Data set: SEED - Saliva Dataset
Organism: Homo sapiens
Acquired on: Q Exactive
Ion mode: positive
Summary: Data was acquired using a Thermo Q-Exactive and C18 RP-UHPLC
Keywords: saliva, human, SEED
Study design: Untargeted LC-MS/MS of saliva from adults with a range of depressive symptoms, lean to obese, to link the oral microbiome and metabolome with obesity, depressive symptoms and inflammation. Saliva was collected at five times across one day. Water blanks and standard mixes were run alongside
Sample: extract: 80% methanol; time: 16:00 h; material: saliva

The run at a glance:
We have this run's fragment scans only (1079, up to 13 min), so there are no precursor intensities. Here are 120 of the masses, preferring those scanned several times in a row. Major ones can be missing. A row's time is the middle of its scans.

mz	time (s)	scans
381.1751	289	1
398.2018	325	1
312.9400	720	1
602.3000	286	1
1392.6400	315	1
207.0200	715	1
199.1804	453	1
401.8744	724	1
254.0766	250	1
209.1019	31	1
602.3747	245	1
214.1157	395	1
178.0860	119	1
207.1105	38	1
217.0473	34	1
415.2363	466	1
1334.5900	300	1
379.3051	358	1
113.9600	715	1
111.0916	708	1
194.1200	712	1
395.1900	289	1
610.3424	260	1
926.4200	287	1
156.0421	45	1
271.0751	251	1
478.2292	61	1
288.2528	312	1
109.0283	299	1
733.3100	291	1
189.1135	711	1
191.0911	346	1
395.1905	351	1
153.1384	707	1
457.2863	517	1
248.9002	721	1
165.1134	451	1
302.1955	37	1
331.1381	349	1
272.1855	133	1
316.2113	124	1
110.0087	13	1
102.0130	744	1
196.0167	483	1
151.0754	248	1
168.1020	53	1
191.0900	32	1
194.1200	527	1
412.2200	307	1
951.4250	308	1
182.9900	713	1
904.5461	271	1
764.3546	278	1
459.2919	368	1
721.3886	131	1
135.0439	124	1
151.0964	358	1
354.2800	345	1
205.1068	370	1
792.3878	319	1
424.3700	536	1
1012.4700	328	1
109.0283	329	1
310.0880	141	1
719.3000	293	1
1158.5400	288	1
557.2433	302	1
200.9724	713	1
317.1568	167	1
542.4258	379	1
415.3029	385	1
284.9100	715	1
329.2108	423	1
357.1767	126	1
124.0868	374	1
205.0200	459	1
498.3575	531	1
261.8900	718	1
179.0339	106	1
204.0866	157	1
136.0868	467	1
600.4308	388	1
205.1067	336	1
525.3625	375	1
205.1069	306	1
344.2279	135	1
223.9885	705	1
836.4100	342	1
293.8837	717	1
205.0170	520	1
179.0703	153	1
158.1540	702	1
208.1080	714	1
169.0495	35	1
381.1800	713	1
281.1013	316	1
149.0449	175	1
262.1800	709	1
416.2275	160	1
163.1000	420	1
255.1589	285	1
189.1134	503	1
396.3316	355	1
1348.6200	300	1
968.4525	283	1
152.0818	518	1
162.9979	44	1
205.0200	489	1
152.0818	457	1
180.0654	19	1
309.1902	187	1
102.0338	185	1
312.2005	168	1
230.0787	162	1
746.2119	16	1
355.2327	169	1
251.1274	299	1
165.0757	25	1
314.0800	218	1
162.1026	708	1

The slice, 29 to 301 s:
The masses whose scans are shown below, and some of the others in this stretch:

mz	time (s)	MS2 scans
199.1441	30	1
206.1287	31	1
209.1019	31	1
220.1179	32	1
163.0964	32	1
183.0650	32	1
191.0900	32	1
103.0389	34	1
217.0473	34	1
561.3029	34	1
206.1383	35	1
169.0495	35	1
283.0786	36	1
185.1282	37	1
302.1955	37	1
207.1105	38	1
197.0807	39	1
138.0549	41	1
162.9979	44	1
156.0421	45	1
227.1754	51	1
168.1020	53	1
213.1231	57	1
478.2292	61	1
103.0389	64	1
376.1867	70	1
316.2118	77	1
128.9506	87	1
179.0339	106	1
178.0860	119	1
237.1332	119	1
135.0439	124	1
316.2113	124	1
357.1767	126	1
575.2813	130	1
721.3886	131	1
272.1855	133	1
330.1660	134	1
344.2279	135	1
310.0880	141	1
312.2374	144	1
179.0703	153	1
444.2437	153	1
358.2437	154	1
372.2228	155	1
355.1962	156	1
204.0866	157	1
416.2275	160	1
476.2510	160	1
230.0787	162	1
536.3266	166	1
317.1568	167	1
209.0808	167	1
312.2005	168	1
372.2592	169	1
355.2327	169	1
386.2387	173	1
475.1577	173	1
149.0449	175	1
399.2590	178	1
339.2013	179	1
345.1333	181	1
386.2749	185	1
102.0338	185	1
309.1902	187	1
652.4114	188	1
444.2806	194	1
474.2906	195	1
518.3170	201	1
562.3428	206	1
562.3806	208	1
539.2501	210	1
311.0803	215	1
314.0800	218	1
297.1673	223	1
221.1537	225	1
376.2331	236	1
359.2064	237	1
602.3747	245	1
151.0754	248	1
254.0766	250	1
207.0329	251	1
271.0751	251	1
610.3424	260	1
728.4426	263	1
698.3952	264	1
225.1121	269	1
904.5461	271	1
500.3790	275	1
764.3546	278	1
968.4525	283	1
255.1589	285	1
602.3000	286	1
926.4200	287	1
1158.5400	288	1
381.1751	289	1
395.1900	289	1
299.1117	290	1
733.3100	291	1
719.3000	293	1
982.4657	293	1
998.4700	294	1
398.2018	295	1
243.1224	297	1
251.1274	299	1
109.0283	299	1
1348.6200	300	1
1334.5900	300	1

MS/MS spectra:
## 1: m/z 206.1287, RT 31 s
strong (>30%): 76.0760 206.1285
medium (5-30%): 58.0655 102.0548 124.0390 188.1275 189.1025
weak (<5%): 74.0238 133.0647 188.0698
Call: Best ion formula, uncertain: C11H16N3O+. Confidence 0.57.

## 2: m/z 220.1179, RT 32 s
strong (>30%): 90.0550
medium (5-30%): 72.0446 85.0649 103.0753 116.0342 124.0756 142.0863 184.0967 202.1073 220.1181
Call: Neutral formula C9H17NO5 ([M+H]+); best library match pantothenic acid, SMILES CC(C)(CO)C(O)C(=O)NCCC(=O)O. (Organic oxygen compounds > Organooxygen compounds)

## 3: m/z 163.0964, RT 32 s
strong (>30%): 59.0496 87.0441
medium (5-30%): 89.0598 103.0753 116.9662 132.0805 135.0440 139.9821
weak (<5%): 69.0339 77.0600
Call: Ion C7H15O4+, likely [M+H]+ of C7H14O4; structure open. Confidence 0.92.

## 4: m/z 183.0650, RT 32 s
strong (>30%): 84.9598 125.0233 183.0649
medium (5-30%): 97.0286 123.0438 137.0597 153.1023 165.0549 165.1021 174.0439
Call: Ion C9H11O4+, likely [M+H]+ of C9H10O4; structure open. Confidence 0.93.

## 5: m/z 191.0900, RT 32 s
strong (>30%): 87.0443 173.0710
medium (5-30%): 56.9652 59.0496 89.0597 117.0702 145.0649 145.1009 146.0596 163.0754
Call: Low-mass fragments fit 145.1009 C11H13+, 117.0702 C9H9+, 89.0597 C4H9O2+, 87.0443 C4H7O2+, 59.0496 C3H7O+.

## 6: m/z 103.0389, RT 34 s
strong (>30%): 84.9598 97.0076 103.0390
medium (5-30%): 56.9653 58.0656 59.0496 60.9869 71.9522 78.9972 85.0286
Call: Ion C4H7O3+, likely [M+H]+ of C4H6O3; structure open. Some main peaks are unassigned, so the spectrum may be mixed.

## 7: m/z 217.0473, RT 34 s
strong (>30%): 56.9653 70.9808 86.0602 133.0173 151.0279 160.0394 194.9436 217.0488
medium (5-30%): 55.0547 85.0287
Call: Low-mass fragments fit 86.0602 C4H8NO+, 85.0287 C4H5O2+, 55.0547 C4H7+.

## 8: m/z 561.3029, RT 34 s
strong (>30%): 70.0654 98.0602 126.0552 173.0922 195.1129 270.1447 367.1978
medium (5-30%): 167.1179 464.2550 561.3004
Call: Ion C27H41N6O7+, likely [M+H]+ of C27H40N6O7; structure open. Confidence 0.99. Class: Polypeptides.
Chance of each structure for C27H40N6O7 [M+H]+:
O=C(O)CNC(=O)C1CCCN1C(=O)C1CCCN1C(=O)C1CCCN1C(=O)C1CCCN1C(=O)C1CCCN1 (in silico): 0.20
O=C(O)C1CCCN1C(=O)CNC(=O)C1CCCN1C(=O)C1CCCN1C(=O)C1CCCN1C(=O)C1CCCN1 (in silico): 0.03
not listed: 0.77

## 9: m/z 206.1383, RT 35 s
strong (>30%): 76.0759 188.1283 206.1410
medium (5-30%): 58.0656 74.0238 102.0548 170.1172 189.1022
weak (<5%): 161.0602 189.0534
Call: Dexpanthenol, C9H19NO4, [M+H]+, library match (level 2). SMILES CC(C)(CO)C(O)C(=O)NCCCO. (Fatty Acyls)

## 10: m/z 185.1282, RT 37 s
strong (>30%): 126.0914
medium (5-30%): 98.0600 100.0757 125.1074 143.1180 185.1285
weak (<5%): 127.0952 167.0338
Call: Ion formula C9H17N2O2+; adduct and structure open. Confidence 1.00.

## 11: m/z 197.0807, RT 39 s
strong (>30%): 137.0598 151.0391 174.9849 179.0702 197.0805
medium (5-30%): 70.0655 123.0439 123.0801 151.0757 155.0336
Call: Ion formula C10H13O4+; adduct and structure open. Confidence 1.00.
Chance of each structure for C10H12O4 [M+H]+:
Xanthoxylin, COc1cc(O)c(C(C)=O)c(OC)c1: 0.06
Purpuropyranone, CCC(O)C(=O)c1ccc(=O)oc1C: 0.04
CC1C(O)C2OC1C1C(=O)CC(=O)C21: 0.03
not listed: 0.87

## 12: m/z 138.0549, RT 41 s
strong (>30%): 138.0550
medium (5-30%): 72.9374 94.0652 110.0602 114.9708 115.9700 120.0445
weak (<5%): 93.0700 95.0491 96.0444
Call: Ion formula C7H8NO2+; adduct and structure open. Confidence 1.00.

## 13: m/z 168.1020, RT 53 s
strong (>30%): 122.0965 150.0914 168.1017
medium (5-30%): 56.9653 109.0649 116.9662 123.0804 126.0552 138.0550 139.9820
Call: Ion C9H14NO2+, likely [M+H]+ of C9H13NO2; structure open. Confidence 0.81.

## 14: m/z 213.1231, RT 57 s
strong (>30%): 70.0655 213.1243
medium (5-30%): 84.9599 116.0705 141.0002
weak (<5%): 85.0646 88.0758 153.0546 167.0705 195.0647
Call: Likely Pro-Pro, O=C(O)C1CCCN1C(=O)C1CCCN1 or a close isomer (C10H16N2O3, [M+H]+). Confidence 0.72. Class: Carboxylic acids and derivatives.

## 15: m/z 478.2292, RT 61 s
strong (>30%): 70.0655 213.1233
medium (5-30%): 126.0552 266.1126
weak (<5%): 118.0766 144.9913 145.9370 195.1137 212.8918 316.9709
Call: Ion C22H32N5O7+, likely [M+H]+ of C22H31N5O7; structure open. Confidence 0.95.
Chance of each structure for C22H31N5O7 [M+H]+:
O=C1CCC(C(=O)NCC(=O)N2CCCC2C(=O)N2CCCC2C(=O)N2CCCC2C(=O)O)N1 (in silico): 0.20
not listed: 0.80

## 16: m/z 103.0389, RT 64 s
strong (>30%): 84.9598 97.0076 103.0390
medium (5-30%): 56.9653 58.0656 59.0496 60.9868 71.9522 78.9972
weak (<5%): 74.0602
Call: Ion C4H7O3+, likely [M+H]+ of C4H6O3; structure open. Some main peaks are unassigned, so the spectrum may be mixed.

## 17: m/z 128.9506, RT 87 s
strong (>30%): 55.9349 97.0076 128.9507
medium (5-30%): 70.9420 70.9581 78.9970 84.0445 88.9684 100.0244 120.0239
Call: Reads as inorganic or metal-containing ion. Confidence 0.80.

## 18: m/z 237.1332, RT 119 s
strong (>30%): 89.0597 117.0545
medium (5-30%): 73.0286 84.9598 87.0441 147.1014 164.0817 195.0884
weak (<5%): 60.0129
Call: Ion C10H21O6+, likely [M+H]+ of C10H20O6; structure open. Confidence 0.97.
Chance of each structure for C10H20O6 [M+H]+:
methyl 2-[2-[2-(2-methoxyethoxy)ethoxy]ethoxy]acetate, COCCOCCOCCOCC(=O)OC: 0.14
not listed: 0.86

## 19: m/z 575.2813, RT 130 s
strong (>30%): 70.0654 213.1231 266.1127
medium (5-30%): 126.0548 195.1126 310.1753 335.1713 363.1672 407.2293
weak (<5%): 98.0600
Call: Ion C27H39N6O8+, likely [M+H]+ of C27H38N6O8; structure open. Confidence 0.98.
Chance of each structure for C27H38N6O8 [M+H]+:
O=C1CCC(C(=O)NCC(=O)N2CCCC2C(=O)N2CCCC2C(=O)N2CCCC2C(=O)N2CCCC2C(=O)O)N1 (in silico): 0.19
not listed: 0.81

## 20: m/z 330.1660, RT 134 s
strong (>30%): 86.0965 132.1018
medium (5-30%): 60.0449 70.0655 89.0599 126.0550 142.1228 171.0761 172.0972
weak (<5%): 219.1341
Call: Ion C14H24N3O6+, likely [M+H]+ of C14H23N3O6; structure open. Confidence 0.75. Class: Carboxylic acids and derivatives.
Chance of each structure for C14H23N3O6 [M+H]+:
CC(C)CC(NC(=O)C(CO)NC(=O)C1CCC(=O)N1)C(=O)O (in silico): 0.07
CCC(C)C(NC(=O)C(CO)NC(=O)C1CCC(=O)N1)C(=O)O (in silico): 0.07
not listed: 0.86

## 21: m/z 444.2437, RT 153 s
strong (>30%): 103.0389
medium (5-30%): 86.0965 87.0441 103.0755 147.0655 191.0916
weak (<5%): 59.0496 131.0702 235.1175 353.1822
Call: Ion C18H38NO11+, likely [M+NH4]+ of C18H34O11; structure open. Confidence 0.95. Class: Carboxylic acids and derivatives.
Chance of each structure for C18H34O11 [M+NH4]+:
CCOC(=O)COCCOCCOCCOCCOCCOCCOCC(=O)O (in silico): 0.12
COC(=O)COCCOCCOCCOCCOCCOCCOCC(=O)OC: 0.05
COC(=O)CCOCCOCCOCCOCCOCCOCCOCC(=O)O: 0.05
not listed: 0.78

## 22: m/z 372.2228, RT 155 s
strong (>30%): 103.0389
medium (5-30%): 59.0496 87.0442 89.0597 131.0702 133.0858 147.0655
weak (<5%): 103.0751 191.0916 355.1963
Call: Ion C15H34NO9+, likely [M+NH4]+ of C15H30O9; structure open. Confidence 0.87. Class: Carboxylic acids and derivatives.
Chance of each structure for C15H30O9 [M+NH4]+:
O=C(O)CCOCCOCCOCCOCCOCCOCCO: 0.14
COC(=O)COCCOCCOCCOCCOCCOCCO: 0.08
O=COCCOCCOCCOCCOCCOCCOCCO (in silico): 0.05
not listed: 0.73

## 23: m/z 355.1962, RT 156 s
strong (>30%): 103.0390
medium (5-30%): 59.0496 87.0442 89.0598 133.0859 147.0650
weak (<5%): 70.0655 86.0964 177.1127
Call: Comes out with scan 22, and together they fit one molecule, C15H30O9, as [M+NH4]+ there and [M+H]+ here. The ion is then C15H31O9+.

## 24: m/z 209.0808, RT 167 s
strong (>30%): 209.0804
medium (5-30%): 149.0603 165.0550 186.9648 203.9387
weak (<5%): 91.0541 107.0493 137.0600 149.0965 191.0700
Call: Ion formula C11H13O4+; adduct and structure open. Confidence 0.99.
Chance of each structure for C11H14O5 [M+H-H2O]+:
Genipin, COC(=O)C1=COC(O)C2C(CO)=CCC12: 0.17
not listed: 0.83

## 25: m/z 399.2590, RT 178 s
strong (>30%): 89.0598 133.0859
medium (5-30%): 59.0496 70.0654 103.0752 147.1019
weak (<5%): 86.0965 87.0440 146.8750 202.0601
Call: Ion C18H39O9+, likely [M+H]+ of C18H38O9; structure open. Confidence 0.97. Class: Organooxygen compounds.

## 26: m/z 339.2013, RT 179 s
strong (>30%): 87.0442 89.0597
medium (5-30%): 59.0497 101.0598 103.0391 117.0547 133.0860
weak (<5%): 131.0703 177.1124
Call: Ion C15H31O8+, likely [M+H]+ of C15H30O8; structure open. Confidence 0.92.
Chance of each structure for C15H30O8 [M+H]+:
COCCOCCOCCOCCOCCOCCC(=O)OC: 0.10
CCOC(=O)COCCOCCOCCOCCOCCOC: 0.04
not listed: 0.86

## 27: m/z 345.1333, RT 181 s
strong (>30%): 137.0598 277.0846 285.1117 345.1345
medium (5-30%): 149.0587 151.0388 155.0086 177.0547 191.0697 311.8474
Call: Ion formula C19H21O6+; adduct and structure open. Confidence 0.99.

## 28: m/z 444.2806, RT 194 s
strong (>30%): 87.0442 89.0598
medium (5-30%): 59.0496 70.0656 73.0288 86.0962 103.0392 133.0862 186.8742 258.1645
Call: Ion C19H42NO10+, likely [M+NH4]+ of C19H38O10; structure open. Confidence 0.94.
Chance of each structure for C19H38O10 [M+NH4]+:
CCOC(=O)CCOCCOCCOCCOCCOCCOCCOCCO: 0.08
COCCOCCOCCOCCOCCOCCOCCOCCOC(C)=O: 0.03
CCOC(=O)COCCOCCOCCOCCOCCOCCOCCOC: 0.03
OCCOCCOCCOCCOCCOCCOCCOCCOCC1CO1: 0.03
not listed: 0.83

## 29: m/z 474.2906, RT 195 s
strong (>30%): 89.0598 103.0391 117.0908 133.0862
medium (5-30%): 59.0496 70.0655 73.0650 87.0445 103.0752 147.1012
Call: Ion C20H44NO11+, likely [M+NH4]+ of C20H40O11; structure open. Confidence 0.93.
Chance of each structure for C20H40O11 [M+NH4]+:
COCCOCCOCCOCCOCCOCCOCCOCCOCC(=O)OC: 0.16
CCOC(=O)COCCOCCOCCOCCOCCOCCOCCOCCO (in silico): 0.06
COC(=O)CCOCCOCCOCCOCCOCCOCCOCCOCCO: 0.03
not listed: 0.75

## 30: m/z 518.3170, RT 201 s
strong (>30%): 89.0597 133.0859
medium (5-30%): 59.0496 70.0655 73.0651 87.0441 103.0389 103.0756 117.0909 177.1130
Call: Ion C22H48NO12+, likely [M+NH4]+ of C22H44O12; structure open. Confidence 0.91.
Chance of each structure:
COC(=O)CCOCCOCCOCCOCCOCCOCCOCCOCCOCCO as [M+NH4]+: 0.10
OCCOCCOCCOCCOCCOC=COCCOCCOCCOCCOCCO as [M+NH4]+ (in silico): 0.07
NOCCOCCOCCOCCOCCOCCOCCOCCOCCOCCOCCO as [M+H]+: 0.03
not listed: 0.80

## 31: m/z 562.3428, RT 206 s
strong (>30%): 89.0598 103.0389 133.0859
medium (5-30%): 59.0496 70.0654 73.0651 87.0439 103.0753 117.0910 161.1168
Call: Ion C24H52NO13+, likely [M+NH4]+ of C24H48O13; structure open. Confidence 0.92. Class: Carboxylic acids and derivatives.
Chance of each structure for C24H48O13 [M+NH4]+:
CCOC(=O)COCCOCCOCCOCCOCCOCCOCCOCCOCCOCCO (in silico): 0.19
COC(=O)CCOCCOCCOCCOCCOCCOCCOCCOCCOCCOCCO: 0.03
not listed: 0.78

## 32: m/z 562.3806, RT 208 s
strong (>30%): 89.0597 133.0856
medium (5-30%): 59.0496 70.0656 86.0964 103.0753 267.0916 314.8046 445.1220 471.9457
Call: Ion C25H56NO12+, likely [M+NH4]+ of C25H52O12; structure open. Confidence 0.94. Class: Organooxygen compounds.
Chance of each structure for C25H52O12 [M+NH4]+:
CC(C)OCCOCCOCCOCCOCCOCCOCCOCCOCCOCCOCCO: 0.06
CCOCCOCCOCCOCCOCCOCCOCCOCCOCCOCCOCCOC: 0.05
CC(COCCOCCOCCOCCOCCO)OCC(C)OCC(C)OCCOCCOCCO (in silico): 0.04
not listed: 0.85

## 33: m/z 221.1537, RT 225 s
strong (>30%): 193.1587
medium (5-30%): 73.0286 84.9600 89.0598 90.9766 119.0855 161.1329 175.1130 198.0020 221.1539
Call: Ion formula C14H21O2+; adduct and structure open. Confidence 0.97.
Chance of each structure for C14H20O2 [M+H]+:
COC=C1CCC2C(C)C(=O)C12C=C(C)C: 0.16
CC(=O)C=CC1(C)C(=O)C2CC2CC1(C)C: 0.10
2,2-dimethyl-5,5-bis(prop-2-enyl)cyclohexane-1,4-dione, C=CCC1(CC=C)CC(=O)C(C)(C)CC1=O: 0.10
not listed: 0.64

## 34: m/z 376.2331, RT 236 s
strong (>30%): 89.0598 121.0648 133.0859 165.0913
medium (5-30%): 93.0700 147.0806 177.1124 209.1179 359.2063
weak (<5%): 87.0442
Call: [M+NH4]+ of C18H30O7, probably OCCOCCOCCOCCOCCOCCOc1ccccc1. Confidence 0.78. Class: Phenol ethers.
Chance of each structure for C18H30O7 [M+NH4]+:
OCCOCCOCCOCCOCCOCCOc1ccccc1: 0.78
not listed: 0.22

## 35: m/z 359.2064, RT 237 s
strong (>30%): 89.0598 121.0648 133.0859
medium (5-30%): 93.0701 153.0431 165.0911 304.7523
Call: Comes out with scan 34, and the two masses fit one molecule, C18H30O7, as [M+NH4]+ there and [M+H]+ here. That would make the ion C18H31O7+.

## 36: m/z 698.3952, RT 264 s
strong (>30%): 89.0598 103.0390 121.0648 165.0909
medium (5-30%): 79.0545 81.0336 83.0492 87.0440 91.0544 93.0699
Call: Ion C32H60NO15+, likely [M+NH4]+ of C32H56O15; structure open. Confidence 0.99. Class: Phenol ethers.
Chance of each structure for C32H56O15 [M+NH4]+:
O=C(O)COCCOCCOCCOCCOCCOCCOCCOCCOCCOCCOCCOCCOc1ccccc1: 0.35
not listed: 0.65

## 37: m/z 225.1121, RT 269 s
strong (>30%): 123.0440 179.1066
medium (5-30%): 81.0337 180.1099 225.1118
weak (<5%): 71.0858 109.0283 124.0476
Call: Ion C12H17O4+, likely [M+H]+ of C12H16O4; structure open. Confidence 0.99.

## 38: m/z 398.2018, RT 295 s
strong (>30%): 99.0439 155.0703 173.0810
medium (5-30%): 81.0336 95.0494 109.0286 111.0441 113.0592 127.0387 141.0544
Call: Best ion formula, uncertain: C16H32NO10+. Confidence 0.82.

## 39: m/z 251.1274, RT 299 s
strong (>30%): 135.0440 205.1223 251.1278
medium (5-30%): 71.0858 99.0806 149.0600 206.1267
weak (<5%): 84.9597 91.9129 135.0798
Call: Ion C14H19O4+, likely [M+H]+ of C14H18O4; structure open. Confidence 0.86.

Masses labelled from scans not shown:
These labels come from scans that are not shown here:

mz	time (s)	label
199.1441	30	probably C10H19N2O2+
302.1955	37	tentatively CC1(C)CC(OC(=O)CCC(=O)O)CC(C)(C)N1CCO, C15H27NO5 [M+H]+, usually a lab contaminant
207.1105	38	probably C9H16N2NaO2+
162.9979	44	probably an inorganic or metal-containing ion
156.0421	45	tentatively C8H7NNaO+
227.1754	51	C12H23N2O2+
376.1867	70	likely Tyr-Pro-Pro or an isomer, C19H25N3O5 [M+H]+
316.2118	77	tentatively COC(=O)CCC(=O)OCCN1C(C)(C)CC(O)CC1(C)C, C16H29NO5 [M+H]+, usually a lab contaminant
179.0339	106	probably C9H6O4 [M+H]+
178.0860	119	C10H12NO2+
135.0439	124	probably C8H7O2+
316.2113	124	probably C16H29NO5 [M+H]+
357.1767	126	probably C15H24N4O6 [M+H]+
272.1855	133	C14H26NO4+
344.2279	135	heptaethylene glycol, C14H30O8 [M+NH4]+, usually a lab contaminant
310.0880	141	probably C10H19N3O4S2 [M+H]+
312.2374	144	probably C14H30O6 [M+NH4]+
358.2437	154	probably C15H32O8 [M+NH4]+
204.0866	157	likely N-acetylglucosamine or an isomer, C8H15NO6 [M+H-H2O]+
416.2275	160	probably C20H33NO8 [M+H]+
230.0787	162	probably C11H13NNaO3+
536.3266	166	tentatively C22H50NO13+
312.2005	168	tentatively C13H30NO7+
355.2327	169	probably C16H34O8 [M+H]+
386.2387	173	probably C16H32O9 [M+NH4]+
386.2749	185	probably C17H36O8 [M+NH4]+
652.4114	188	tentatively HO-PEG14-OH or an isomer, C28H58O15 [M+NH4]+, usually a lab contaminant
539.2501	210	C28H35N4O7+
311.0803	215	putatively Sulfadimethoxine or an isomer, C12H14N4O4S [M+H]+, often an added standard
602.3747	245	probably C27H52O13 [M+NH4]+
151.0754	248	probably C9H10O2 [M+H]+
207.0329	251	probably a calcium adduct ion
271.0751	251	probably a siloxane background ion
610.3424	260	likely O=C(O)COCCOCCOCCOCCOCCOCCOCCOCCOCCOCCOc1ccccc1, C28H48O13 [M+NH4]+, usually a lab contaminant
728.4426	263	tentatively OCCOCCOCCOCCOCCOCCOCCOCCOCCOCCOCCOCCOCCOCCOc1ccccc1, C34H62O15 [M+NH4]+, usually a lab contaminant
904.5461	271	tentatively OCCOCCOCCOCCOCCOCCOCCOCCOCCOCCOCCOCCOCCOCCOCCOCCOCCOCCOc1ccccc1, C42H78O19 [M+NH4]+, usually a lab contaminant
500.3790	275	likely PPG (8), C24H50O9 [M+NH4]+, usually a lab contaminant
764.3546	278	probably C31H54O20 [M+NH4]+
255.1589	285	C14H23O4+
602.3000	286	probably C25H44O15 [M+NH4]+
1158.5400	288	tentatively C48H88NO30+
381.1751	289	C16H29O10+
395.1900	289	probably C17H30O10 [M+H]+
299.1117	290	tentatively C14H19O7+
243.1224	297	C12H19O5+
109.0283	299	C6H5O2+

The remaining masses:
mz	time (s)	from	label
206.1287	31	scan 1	tentatively C11H16N3O+
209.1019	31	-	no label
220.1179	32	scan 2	putatively pantothenic acid, C9H17NO5 [M+H]+
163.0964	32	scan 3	probably C7H14O4 [M+H]+
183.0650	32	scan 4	probably C9H10O4 [M+H]+
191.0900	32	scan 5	no label
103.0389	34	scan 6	probably C4H6O3 [M+H]+ (the spectrum may be mixed)
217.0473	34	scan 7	no label
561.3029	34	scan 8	probably C27H40N6O7 [M+H]+
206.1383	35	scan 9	putatively Dexpanthenol, C9H19NO4 [M+H]+
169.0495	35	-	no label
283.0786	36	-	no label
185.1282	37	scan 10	C9H17N2O2+
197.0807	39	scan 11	C10H13O4+
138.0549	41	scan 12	C7H8NO2+
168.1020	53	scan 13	probably C9H13NO2 [M+H]+
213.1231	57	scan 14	likely Pro-Pro or an isomer, C10H16N2O3 [M+H]+
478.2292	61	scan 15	probably C22H31N5O7 [M+H]+
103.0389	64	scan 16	probably C4H6O3 [M+H]+ (the spectrum may be mixed)
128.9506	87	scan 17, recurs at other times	probably an inorganic or metal-containing ion (perhaps background, or a peak's tail)
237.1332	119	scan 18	probably C10H20O6 [M+H]+
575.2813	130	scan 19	probably C27H38N6O8 [M+H]+
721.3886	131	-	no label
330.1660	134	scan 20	probably C14H23N3O6 [M+H]+
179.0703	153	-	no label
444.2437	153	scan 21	probably C18H34O11 [M+NH4]+
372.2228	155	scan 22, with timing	probably [M+NH4]+ of the molecule that gives 355.1962 (C15H30O9)
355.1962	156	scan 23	probably C15H30O9 [M+H]+
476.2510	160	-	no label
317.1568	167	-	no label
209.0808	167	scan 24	C11H13O4+
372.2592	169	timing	probably [M+NH4]+ of the molecule that gives 355.2327 (C16H34O8)
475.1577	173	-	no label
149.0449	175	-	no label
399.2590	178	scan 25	probably C18H38O9 [M+H]+
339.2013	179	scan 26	probably C15H30O8 [M+H]+
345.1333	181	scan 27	C19H21O6+
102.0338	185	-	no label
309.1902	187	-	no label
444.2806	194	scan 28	probably C19H38O10 [M+NH4]+
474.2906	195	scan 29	probably C20H40O11 [M+NH4]+
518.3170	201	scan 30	probably C22H44O12 [M+NH4]+
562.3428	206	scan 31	probably C24H48O13 [M+NH4]+
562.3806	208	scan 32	probably C25H52O12 [M+NH4]+
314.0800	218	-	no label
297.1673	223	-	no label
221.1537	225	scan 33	C14H21O2+
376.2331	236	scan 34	likely OCCOCCOCCOCCOCCOCCOc1ccccc1, C18H30O7 [M+NH4]+, usually a lab contaminant
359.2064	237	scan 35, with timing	probably [M+H]+ of the molecule that gives 376.2331 (likely OCCOCCOCCOCCOCCOCCOc1ccccc1), usually a lab contaminant
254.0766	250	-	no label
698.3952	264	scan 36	probably C32H56O15 [M+NH4]+
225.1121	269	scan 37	probably C12H16O4 [M+H]+
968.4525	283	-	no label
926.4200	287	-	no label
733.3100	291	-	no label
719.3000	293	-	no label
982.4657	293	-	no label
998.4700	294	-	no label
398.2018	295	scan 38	tentatively C16H32NO10+
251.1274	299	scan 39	probably C14H18O4 [M+H]+
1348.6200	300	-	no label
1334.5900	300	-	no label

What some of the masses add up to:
- At 156 s, 2 masses probably come from one molecule, C15H30O9: 355.1962 [M+H]+ and 372.2228 [M+NH4]+.
- At 169 s, 2 masses probably come from one molecule, C16H34O8: 355.2327 [M+H]+ and 372.2592 [M+NH4]+.
- At 236 s, 2 masses probably come from one molecule, likely OCCOCCOCCOCCOCCOCCOc1ccccc1 (C18H30O7), usually a lab contaminant: 376.2331 [M+NH4]+ and 359.2064 [M+H]+.